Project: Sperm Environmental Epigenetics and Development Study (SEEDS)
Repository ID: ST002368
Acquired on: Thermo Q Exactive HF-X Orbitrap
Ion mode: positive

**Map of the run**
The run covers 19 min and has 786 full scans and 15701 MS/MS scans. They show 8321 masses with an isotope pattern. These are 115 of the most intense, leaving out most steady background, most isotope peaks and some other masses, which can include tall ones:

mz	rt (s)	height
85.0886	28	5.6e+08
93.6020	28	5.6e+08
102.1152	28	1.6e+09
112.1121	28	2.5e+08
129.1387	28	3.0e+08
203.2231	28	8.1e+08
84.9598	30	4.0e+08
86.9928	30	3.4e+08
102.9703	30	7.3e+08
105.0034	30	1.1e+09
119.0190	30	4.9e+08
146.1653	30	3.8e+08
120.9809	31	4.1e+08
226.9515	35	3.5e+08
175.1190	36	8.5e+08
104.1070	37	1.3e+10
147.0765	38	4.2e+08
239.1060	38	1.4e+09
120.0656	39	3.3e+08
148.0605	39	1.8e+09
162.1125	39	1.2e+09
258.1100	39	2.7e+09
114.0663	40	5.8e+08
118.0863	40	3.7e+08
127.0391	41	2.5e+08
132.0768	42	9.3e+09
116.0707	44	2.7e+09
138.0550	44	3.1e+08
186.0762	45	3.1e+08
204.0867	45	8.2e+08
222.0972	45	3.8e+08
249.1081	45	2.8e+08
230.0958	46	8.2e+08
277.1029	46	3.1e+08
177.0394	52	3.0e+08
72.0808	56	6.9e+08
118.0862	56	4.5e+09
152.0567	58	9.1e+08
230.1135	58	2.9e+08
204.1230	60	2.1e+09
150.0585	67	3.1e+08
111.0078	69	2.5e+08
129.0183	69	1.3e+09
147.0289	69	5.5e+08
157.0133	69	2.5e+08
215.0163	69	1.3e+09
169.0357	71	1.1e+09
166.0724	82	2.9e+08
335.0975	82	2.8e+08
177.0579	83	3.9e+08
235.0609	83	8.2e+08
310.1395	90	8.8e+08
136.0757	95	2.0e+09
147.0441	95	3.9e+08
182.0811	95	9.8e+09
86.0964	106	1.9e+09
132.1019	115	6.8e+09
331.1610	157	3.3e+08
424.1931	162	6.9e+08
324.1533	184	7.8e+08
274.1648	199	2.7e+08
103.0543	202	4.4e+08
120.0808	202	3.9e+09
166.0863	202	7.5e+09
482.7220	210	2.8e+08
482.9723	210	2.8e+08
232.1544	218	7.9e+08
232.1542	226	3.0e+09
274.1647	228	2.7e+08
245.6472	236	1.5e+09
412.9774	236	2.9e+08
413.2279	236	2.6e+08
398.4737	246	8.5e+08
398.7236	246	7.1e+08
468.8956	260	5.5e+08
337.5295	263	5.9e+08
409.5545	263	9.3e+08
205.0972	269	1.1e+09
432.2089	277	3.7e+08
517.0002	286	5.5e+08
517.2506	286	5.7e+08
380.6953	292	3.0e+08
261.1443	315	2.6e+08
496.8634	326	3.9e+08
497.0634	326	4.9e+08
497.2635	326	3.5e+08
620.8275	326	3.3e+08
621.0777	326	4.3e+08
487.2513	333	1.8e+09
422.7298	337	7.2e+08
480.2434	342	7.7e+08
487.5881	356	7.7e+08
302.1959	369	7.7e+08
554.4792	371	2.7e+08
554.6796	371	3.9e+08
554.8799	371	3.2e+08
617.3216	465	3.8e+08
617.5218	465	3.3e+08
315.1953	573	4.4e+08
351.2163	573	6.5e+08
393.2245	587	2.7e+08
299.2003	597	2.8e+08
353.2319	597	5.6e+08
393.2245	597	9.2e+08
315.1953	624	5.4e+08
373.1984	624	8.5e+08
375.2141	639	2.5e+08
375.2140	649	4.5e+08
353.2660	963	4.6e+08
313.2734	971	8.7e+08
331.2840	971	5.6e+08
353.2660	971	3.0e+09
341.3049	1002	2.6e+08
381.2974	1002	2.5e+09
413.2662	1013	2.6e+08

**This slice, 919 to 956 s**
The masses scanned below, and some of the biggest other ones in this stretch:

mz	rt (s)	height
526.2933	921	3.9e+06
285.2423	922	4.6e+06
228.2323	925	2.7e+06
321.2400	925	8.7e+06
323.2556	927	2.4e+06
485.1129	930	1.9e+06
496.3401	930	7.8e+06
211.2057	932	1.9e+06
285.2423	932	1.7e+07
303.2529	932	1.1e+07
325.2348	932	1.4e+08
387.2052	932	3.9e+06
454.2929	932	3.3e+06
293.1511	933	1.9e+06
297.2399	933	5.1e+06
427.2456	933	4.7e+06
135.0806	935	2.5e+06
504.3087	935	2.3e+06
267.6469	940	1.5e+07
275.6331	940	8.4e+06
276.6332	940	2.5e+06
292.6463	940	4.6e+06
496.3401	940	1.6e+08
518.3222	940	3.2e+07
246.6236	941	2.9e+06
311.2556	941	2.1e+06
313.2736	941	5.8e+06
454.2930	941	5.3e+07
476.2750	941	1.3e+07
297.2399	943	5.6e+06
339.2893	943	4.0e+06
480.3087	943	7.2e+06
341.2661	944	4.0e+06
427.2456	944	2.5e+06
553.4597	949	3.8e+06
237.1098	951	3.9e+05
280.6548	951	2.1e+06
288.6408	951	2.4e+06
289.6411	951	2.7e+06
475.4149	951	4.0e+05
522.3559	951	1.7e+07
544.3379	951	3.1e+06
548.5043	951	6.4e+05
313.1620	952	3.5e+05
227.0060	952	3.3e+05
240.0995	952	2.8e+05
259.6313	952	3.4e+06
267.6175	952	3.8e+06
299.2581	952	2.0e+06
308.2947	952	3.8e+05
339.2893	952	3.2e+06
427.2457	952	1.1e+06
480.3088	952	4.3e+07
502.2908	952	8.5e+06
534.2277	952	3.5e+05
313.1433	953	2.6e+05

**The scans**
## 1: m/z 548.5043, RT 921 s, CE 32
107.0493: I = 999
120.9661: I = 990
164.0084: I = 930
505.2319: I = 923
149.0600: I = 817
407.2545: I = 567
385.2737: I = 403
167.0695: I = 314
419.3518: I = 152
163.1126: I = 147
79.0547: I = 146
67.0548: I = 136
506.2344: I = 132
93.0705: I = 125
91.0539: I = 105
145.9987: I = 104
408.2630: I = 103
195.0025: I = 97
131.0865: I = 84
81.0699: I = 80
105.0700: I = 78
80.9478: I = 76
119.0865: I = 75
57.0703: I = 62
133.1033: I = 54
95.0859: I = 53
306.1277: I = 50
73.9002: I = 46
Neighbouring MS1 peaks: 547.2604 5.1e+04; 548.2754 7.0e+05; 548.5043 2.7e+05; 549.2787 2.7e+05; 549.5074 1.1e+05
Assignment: The ion is C35H66NO3+. This scan alone may not settle the call. Some main peaks are unassigned, so the spectrum may be mixed. The spectrum may be mixed.

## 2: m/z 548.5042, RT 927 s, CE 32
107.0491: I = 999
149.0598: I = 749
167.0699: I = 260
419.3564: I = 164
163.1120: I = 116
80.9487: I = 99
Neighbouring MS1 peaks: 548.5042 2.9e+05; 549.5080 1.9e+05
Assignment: [M+NH4]+ of C35H62O3; probably Irganox 1076, CCCCCCCCCCCCCCCCCCOC(=O)CCc1cc(C(C)(C)C)c(O)c(C(C)(C)C)c1 or a near isomer. Estimated probability 0.82.
Fragment ions: 107.0491 C7H7O+; 149.0598 C9H9O2+; 163.1120 C11H15O+; 167.0699 C9H11O3+

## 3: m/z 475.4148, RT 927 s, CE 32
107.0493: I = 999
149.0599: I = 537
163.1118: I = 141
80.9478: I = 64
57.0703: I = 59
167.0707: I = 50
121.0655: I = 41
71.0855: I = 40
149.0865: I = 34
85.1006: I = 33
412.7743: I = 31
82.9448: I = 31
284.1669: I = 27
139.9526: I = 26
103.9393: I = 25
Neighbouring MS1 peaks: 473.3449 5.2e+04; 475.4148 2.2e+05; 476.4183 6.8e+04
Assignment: [M+H]+ of C31H54O3; probably octadecyl 3-(3-tert-butyl-4-hydroxyphenyl)propanoate, CCCCCCCCCCCCCCCCCCOC(=O)CCc1ccc(O)c(C(C)(C)C)c1 or a near isomer. Estimated probability 0.71. Class: Fatty Acyls.
Fragment ions: 57.0703 C4H9+; 71.0855 C5H11+; 107.0493 C7H7O+; 121.0655 C8H9O+; 149.0599 C9H9O2+; 163.1118 C11H15O+; 167.0707 C9H11O3+

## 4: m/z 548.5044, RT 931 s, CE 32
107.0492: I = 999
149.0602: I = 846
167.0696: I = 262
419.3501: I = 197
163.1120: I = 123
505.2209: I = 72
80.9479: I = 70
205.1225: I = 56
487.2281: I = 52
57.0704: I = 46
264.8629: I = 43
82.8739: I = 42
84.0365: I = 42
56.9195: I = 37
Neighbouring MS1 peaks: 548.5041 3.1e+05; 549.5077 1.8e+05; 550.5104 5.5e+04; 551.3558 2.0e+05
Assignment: [M+NH4]+ of C35H62O3; probably Irganox 1076, CCCCCCCCCCCCCCCCCCOC(=O)CCc1cc(C(C)(C)C)c(O)c(C(C)(C)C)c1 or a near isomer. Estimated probability 0.81.
Fragment ions: 57.0704 C4H9+; 107.0492 C7H7O+; 149.0602 C9H9O2+; 163.1120 C11H15O+; 167.0696 C9H11O3+; 205.1225 C13H17O2+

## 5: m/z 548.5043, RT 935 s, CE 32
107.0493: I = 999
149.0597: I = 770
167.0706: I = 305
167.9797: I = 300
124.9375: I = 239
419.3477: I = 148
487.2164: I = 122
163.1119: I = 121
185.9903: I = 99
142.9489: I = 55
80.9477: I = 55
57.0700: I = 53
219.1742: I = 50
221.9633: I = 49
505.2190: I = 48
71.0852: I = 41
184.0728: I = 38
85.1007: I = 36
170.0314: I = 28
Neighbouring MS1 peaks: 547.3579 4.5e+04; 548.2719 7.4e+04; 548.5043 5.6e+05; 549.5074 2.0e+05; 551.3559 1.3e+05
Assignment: [M+NH4]+ of C35H62O3; probably Irganox 1076, CCCCCCCCCCCCCCCCCCOC(=O)CCc1cc(C(C)(C)C)c(O)c(C(C)(C)C)c1 or a near isomer. Estimated probability 0.79. Class: Fatty Acyls.
Fragment ions: 57.0700 C4H9+; 71.0852 C5H11+; 107.0493 C7H7O+; 149.0597 C9H9O2+; 163.1119 C11H15O+; 167.0706 C9H11O3+; 219.1742 C15H23O+

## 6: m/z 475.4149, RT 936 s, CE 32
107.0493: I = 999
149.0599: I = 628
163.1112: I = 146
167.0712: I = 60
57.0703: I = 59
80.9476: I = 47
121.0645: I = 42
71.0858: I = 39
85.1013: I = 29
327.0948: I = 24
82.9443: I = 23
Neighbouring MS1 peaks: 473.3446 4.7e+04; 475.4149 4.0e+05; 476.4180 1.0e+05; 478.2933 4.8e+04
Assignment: [M+H]+ of C31H54O3; probably octadecyl 3-(3-tert-butyl-4-hydroxyphenyl)propanoate, CCCCCCCCCCCCCCCCCCOC(=O)CCc1ccc(O)c(C(C)(C)C)c1 or a near isomer. Estimated probability 0.71.
Fragment ions: 57.0703 C4H9+; 107.0493 C7H7O+; 121.0645 C8H9O+; 149.0599 C9H9O2+; 163.1112 C11H15O+; 167.0712 C9H11O3+

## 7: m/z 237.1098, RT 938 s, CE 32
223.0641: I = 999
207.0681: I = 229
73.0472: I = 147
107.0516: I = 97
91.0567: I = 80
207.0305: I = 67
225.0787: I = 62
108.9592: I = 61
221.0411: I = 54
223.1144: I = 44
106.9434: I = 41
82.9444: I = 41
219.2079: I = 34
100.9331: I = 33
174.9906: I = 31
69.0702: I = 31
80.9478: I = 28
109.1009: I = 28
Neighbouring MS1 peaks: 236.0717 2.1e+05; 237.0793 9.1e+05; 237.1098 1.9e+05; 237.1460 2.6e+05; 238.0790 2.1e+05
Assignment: Likely siloxane background ion. Estimated probability 0.95. The spectrum may be mixed.

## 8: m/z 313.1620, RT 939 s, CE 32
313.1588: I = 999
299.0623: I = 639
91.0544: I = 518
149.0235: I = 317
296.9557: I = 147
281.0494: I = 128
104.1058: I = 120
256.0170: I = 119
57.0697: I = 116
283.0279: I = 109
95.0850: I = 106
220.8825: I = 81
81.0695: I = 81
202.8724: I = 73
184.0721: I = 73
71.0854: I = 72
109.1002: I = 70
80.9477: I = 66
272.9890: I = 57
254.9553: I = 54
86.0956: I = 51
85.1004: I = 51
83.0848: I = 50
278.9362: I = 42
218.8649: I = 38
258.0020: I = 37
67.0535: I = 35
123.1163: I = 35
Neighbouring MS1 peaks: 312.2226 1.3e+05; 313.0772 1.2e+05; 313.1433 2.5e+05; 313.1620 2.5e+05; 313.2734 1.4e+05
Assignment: Low-mass fragments fit 91.0544 C7H7+, 81.0695 C6H9+, 71.0854 C5H11+, 57.0697 C4H9+. Commonly read as 91.0544 (benzyl or tropylium), though other structures fit. No formula scored well. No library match. The spectrum may be mixed.

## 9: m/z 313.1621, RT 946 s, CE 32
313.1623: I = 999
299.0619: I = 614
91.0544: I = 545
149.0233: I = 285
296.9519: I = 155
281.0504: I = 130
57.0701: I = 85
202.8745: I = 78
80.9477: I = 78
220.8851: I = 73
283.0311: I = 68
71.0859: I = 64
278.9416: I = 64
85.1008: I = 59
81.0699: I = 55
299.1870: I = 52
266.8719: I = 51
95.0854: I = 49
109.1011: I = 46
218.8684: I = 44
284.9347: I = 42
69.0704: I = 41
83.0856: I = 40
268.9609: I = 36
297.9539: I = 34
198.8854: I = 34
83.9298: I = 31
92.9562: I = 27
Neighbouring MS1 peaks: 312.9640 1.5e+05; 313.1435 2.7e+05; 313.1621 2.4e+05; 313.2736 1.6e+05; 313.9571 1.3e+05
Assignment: Low-mass fragments fit 109.1011 C8H13+, 95.0854 C7H11+, 91.0544 C7H7+, 85.1008 C6H13+, 83.0856 C6H11+, 81.0699 C6H9+, 71.0859 C5H11+, 69.0704 C5H9+, 57.0701 C4H9+. Commonly read as 91.0544 (benzyl or tropylium), though other structures fit. No formula scored well. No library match. The spectrum may be mixed.

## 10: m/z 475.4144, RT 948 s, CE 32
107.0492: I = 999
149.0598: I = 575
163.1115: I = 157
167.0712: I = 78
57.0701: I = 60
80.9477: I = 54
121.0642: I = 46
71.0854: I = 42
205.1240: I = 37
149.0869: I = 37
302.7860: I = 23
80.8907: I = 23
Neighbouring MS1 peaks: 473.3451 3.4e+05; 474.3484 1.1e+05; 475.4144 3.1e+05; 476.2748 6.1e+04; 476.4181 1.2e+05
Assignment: [M+H]+ of C31H54O3; probably octadecyl 3-(3-tert-butyl-4-hydroxyphenyl)propanoate, CCCCCCCCCCCCCCCCCCOC(=O)CCc1ccc(O)c(C(C)(C)C)c1 or a near isomer. Estimated probability 0.71. Class: Fatty Acyls.
Fragment ions: 57.0701 C4H9+; 71.0854 C5H11+; 107.0492 C7H7O+; 121.0642 C8H9O+; 149.0598 C9H9O2+; 163.1115 C11H15O+; 167.0712 C9H11O3+

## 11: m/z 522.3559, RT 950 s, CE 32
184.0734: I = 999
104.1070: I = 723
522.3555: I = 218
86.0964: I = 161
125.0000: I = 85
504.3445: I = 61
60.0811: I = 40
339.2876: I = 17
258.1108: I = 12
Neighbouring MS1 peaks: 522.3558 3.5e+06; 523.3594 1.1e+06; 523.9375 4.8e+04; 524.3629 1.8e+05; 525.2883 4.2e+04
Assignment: Fragments are those of a lysophosphatidylcholine. Mass fits LPC 18:1, C26H52NO7P, as [M+H]+.
Fragment ions: 60.0811 C3H10N+; 86.0964 C5H12N+; 104.1070 C5H14NO+; 125.0000 C2H6O4P+; 184.0734 C5H15NO4P+; 504.3445 C26H51NO6P+; 522.3555 C26H53NO7P+ (precursor)

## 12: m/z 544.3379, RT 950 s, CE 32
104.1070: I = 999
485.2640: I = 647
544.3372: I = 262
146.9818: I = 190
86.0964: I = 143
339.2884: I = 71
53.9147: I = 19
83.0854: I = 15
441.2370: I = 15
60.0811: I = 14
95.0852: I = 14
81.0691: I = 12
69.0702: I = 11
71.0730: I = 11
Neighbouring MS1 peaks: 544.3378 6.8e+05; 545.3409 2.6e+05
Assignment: Comes out with scan 11, and together they fit one molecule, C26H52NO7P, as [M+H]+ there and [M+Na]+ here. [M+Na]+ of LPC 18:1, C26H52NO7P; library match, given at the level the spectrum supports.
Fragment ions: 81.0691 C6H9+; 83.0854 C6H11+; 86.0964 C5H12N+; 95.0852 C7H11+; 104.1070 C5H14NO+; 146.9818 C2H5NaO4P+; 441.2370 C21H39NaO6P+; 485.2640 C23H43NaO7P+; 544.3372 C26H52NNaO7P+ (precursor)

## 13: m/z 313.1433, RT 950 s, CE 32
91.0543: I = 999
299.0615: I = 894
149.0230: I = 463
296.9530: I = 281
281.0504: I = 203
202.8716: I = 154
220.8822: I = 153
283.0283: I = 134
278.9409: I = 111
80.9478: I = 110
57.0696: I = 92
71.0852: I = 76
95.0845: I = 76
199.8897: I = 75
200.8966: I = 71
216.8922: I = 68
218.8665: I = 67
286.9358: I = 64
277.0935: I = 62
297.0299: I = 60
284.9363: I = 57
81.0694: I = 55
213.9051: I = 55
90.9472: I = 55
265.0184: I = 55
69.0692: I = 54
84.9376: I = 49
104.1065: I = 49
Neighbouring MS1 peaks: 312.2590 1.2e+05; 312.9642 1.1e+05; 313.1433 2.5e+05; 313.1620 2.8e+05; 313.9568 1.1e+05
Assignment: Low-mass fragments fit 91.0543 C7H7+, 81.0694 C6H9+, 71.0852 C5H11+, 57.0696 C4H9+. Commonly read as 91.0543 (benzyl or tropylium), though other structures fit. No formula scored well. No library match. The spectrum may be mixed.

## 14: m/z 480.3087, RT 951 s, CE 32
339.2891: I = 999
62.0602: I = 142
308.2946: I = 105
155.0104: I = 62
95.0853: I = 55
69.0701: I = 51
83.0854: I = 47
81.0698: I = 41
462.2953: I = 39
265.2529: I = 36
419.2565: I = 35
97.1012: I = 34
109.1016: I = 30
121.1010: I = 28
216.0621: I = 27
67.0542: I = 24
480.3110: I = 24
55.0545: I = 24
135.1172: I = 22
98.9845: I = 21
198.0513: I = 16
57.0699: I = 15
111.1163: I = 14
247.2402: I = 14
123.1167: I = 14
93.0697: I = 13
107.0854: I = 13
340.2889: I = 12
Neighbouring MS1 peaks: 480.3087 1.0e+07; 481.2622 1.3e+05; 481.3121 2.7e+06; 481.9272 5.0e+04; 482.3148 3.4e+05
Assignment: lysophosphatidylethanolamine; LPE 18:1; C23H46NO7P; [M+H]+. Double-bond position and branching are not determined.
Fragment ions: 62.0602 C2H8NO+; 69.0701 C5H9+; 81.0698 C6H9+; 83.0854 C6H11+; 95.0853 C7H11+; 155.0104 C3H8O5P+; 308.2946 C20H38NO+; 339.2891 C21H39O3+; 480.3110 C23H47NO7P+ (precursor)

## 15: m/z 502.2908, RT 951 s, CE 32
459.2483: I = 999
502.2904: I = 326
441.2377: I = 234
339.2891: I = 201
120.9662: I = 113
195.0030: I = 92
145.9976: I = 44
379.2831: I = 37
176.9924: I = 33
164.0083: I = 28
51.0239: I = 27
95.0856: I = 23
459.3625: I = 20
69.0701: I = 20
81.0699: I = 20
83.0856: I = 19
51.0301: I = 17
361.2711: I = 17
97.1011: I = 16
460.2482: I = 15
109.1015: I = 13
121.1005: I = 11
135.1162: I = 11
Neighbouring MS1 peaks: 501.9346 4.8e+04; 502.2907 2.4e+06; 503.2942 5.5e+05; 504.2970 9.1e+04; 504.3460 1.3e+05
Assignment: Elutes with scan 14, and together they fit one molecule, C23H46NO7P, as [M+H]+ there and [M+Na]+ here. [M+Na]+ of LPE 18:1, C23H46NO7P; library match, given at the level the spectrum supports.
Fragment ions: 145.9976 C2H6NNaO3P+; 164.0083 C2H8NNaO4P+; 176.9924 C3H7NaO5P+; 195.0030 C3H9NaO6P+; 339.2891 C21H39O3+; 361.2711 C21H38NaO3+; 379.2831 C21H40NaO4+; 441.2377 C21H39NaO6P+; 459.2483 C21H41NaO7P+; 502.2904 C23H46NNaO7P+ (precursor)

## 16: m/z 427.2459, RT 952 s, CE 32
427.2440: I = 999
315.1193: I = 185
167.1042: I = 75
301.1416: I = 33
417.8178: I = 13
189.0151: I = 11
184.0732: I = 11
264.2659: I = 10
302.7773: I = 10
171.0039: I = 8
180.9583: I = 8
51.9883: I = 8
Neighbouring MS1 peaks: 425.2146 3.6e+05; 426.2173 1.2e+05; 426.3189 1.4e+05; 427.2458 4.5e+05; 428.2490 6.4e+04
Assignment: Ion C24H36NaO5+, likely [M+Na]+ of C24H36O5; structure open.

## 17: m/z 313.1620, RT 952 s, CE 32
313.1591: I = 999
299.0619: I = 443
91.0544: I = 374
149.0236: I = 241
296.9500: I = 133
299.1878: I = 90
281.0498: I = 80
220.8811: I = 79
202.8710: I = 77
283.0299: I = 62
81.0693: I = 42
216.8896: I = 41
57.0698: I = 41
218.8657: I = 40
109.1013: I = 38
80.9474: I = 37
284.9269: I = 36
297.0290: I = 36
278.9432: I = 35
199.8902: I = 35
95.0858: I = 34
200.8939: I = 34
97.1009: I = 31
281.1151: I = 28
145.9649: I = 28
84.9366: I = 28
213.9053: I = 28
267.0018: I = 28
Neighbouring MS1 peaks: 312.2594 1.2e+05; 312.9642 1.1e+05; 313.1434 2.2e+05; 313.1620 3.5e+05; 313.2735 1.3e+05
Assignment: Low-mass fragments fit 109.1013 C8H13+, 97.1009 C7H13+, 95.0858 C7H11+, 91.0544 C7H7+, 81.0693 C6H9+, 57.0698 C4H9+. Commonly read as 91.0544 (benzyl or tropylium), though other structures fit. No formula scored well. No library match. The spectrum may be mixed.

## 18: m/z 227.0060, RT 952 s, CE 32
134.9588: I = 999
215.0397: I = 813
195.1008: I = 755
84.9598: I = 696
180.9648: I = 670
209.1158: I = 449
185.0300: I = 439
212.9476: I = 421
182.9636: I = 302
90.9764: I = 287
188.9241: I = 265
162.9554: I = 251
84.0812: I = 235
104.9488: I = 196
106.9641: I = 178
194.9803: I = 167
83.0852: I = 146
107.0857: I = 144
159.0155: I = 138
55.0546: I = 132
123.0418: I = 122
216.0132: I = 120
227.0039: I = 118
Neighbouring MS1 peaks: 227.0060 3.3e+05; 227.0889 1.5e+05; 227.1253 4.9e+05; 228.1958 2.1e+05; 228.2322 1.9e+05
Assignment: Neutral losses: C2H6O to 180.9648. No formula scored well. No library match. The spectrum may be mixed.

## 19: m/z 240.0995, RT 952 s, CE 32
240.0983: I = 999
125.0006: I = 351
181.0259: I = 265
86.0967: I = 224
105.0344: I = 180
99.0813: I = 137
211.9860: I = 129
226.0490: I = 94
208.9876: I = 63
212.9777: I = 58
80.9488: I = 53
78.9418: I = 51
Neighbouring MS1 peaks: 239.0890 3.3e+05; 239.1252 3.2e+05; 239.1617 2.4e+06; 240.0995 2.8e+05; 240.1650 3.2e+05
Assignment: Neutral losses: C3H9N to 181.0259, C2H8NO4P to 99.0813. Low-mass fragments fit 86.0967 C5H12N+. Commonly read as 86.0967 (leucine or isoleucine immonium), though other structures fit. No formula scored well. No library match. The spectrum may be mixed.

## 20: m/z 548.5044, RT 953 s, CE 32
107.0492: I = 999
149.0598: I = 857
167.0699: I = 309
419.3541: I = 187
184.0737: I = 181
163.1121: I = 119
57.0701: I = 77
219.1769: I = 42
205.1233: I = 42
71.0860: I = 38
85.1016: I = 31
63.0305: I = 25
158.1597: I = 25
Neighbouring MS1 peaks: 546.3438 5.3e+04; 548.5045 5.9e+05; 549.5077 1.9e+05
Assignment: [M+NH4]+ of C35H62O3; probably Irganox 1076, CCCCCCCCCCCCCCCCCCOC(=O)CCc1cc(C(C)(C)C)c(O)c(C(C)(C)C)c1 or a near isomer. Estimated probability 0.82.
Fragment ions: 57.0701 C4H9+; 107.0492 C7H7O+; 149.0598 C9H9O2+; 163.1121 C11H15O+; 167.0699 C9H11O3+; 205.1233 C13H17O2+

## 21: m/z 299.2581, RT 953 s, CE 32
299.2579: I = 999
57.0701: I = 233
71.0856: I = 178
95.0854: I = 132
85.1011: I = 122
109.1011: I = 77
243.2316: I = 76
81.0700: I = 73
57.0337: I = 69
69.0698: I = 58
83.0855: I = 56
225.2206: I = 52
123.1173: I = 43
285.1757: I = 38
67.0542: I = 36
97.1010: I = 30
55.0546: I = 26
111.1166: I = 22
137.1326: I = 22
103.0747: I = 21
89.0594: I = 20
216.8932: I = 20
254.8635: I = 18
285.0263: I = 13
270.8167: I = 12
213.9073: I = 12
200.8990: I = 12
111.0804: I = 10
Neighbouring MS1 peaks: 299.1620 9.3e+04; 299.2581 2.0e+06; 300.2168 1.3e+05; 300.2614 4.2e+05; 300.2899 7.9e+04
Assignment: The ion is C18H35O3+. Estimated probability 1.00.
Fragment ions: 55.0546 C4H7+; 57.0337 C3H5O+; 57.0701 C4H9+; 67.0542 C5H7+; 69.0698 C5H9+; 71.0856 C5H11+; 81.0700 C6H9+; 83.0855 C6H11+; 85.1011 C6H13+; 95.0854 C7H11+; 97.1010 C7H13+; 103.0747 C5H11O2+; 109.1011 C8H13+; 111.0804 C7H11O+; 111.1166 C8H15+; 123.1173 C9H15+; 137.1326 C10H17+; 225.2206 C15H29O+; 243.2316 C15H31O2+; 299.2579 C18H35O3+ (precursor)

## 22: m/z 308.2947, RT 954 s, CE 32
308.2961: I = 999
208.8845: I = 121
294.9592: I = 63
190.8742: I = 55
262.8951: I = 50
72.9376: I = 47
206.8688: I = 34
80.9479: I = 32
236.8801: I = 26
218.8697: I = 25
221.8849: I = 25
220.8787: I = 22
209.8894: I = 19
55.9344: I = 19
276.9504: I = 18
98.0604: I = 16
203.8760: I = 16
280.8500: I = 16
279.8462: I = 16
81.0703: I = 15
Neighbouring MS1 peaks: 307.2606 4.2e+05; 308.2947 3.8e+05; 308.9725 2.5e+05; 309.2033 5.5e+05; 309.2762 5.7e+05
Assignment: Comes out with scan 14, whose fragments include this mass, so it may be a piece broken off in the ion source. From this scan alone: Ion formula probably C20H38NO+. This scan alone may not settle the call. The spectrum may be mixed.

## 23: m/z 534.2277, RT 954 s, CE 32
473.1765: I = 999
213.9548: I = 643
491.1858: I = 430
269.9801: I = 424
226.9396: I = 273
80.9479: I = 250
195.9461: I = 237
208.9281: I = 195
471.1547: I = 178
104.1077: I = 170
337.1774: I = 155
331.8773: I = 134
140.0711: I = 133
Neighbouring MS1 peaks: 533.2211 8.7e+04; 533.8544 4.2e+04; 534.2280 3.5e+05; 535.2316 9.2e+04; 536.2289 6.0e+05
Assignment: Low-mass fragments fit 140.0711 C7H10NO2+, 104.1077 C5H14NO+. Commonly read as 104.1077 (choline), though other structures fit. No formula scored well. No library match.

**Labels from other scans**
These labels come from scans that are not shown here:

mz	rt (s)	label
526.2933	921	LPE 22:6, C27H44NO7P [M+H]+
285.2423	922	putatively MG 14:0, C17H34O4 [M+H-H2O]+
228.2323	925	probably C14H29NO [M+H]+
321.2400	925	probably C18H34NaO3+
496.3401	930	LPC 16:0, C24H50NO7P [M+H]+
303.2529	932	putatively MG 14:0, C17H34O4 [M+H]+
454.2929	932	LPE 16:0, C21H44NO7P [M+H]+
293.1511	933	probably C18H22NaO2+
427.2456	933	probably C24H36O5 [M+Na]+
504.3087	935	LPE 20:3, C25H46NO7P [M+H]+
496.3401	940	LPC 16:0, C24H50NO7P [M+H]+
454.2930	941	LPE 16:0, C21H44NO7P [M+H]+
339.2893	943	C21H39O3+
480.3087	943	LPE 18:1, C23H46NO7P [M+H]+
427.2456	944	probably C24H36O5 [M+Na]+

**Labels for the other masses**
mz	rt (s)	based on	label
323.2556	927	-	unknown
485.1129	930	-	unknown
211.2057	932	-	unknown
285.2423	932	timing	probably [M+H-H2O]+ of the molecule that gives 303.2529 (putatively MG 14:0)
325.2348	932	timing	probably [M+Na]+ of the molecule that gives 303.2529 (putatively MG 14:0)
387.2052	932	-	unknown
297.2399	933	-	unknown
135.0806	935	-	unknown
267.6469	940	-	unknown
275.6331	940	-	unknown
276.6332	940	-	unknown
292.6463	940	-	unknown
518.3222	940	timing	probably [M+Na]+ of the molecule that gives 496.3401 (LPC 16:0)
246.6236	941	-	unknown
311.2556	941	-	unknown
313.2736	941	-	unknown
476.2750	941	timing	probably [M+Na]+ of the molecule that gives 454.2930 (LPE 16:0)
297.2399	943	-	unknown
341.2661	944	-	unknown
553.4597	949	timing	probably [M+Na]+ of the molecule that gives 548.5043 (likely Irganox 1076 or an isomer), usually a lab contaminant
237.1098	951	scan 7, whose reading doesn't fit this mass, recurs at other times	unknown (perhaps background, or a peak's tail)
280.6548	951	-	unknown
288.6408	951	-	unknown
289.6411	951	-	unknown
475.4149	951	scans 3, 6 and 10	likely octadecyl 3-(3-tert-butyl-4-hydroxyphenyl)propanoate or an isomer, C31H54O3 [M+H]+, usually a lab contaminant
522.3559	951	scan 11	LPC 18:1, C26H52NO7P [M+H]+
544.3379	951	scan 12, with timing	probably [M+Na]+ of the molecule that gives 522.3559 (LPC 18:1)
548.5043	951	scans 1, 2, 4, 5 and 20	likely Irganox 1076 or an isomer, C35H62O3 [M+NH4]+, usually a lab contaminant
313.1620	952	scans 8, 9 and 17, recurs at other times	unknown (perhaps background, or a peak's tail)
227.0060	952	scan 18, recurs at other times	unknown (perhaps background, or a peak's tail)
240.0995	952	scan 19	unknown
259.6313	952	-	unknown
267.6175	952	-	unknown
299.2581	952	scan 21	C18H35O3+
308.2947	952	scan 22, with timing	C20H38NO+, probably an in-source fragment of the molecule that gives 480.3088 (LPE 18:1)
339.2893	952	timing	probably an in-source fragment of the molecule that gives 480.3088 (LPE 18:1)
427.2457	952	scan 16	probably C24H36O5 [M+Na]+
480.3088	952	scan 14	LPE 18:1, C23H46NO7P [M+H]+
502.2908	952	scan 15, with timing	probably [M+Na]+ of the molecule that gives 480.3088 (LPE 18:1)
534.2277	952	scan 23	unknown
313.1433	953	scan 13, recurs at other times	unknown (perhaps background, or a peak's tail)

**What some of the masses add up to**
- At 932 s, 3 masses probably come from one molecule, putatively MG 14:0 (C17H34O4): 303.2529 [M+H]+, 325.2348 [M+Na]+ and 285.2423 [M+H-H2O]+.
- At 940 s, 2 masses probably come from one molecule, LPC 16:0 (C24H50NO7P): 496.3401 [M+H]+ and 518.3222 [M+Na]+.
- At 941 s, 2 masses probably come from one molecule, LPE 16:0 (C21H44NO7P): 454.2930 [M+H]+ and 476.2750 [M+Na]+.
- At 951 s, 2 masses probably come from one molecule, LPC 18:1 (C26H52NO7P): 522.3559 [M+H]+ and 544.3379 [M+Na]+.
- At 951 s, 2 masses probably come from one molecule, likely Irganox 1076 or an isomer (C35H62O3), usually a lab contaminant: 548.5043 [M+NH4]+ and 553.4597 [M+Na]+.
- At 952 s, 4 masses probably come from one molecule, LPE 18:1 (C23H46NO7P): 480.3088 [M+H]+, 502.2908 [M+Na]+, 308.2947 fragment and 339.2893 fragment.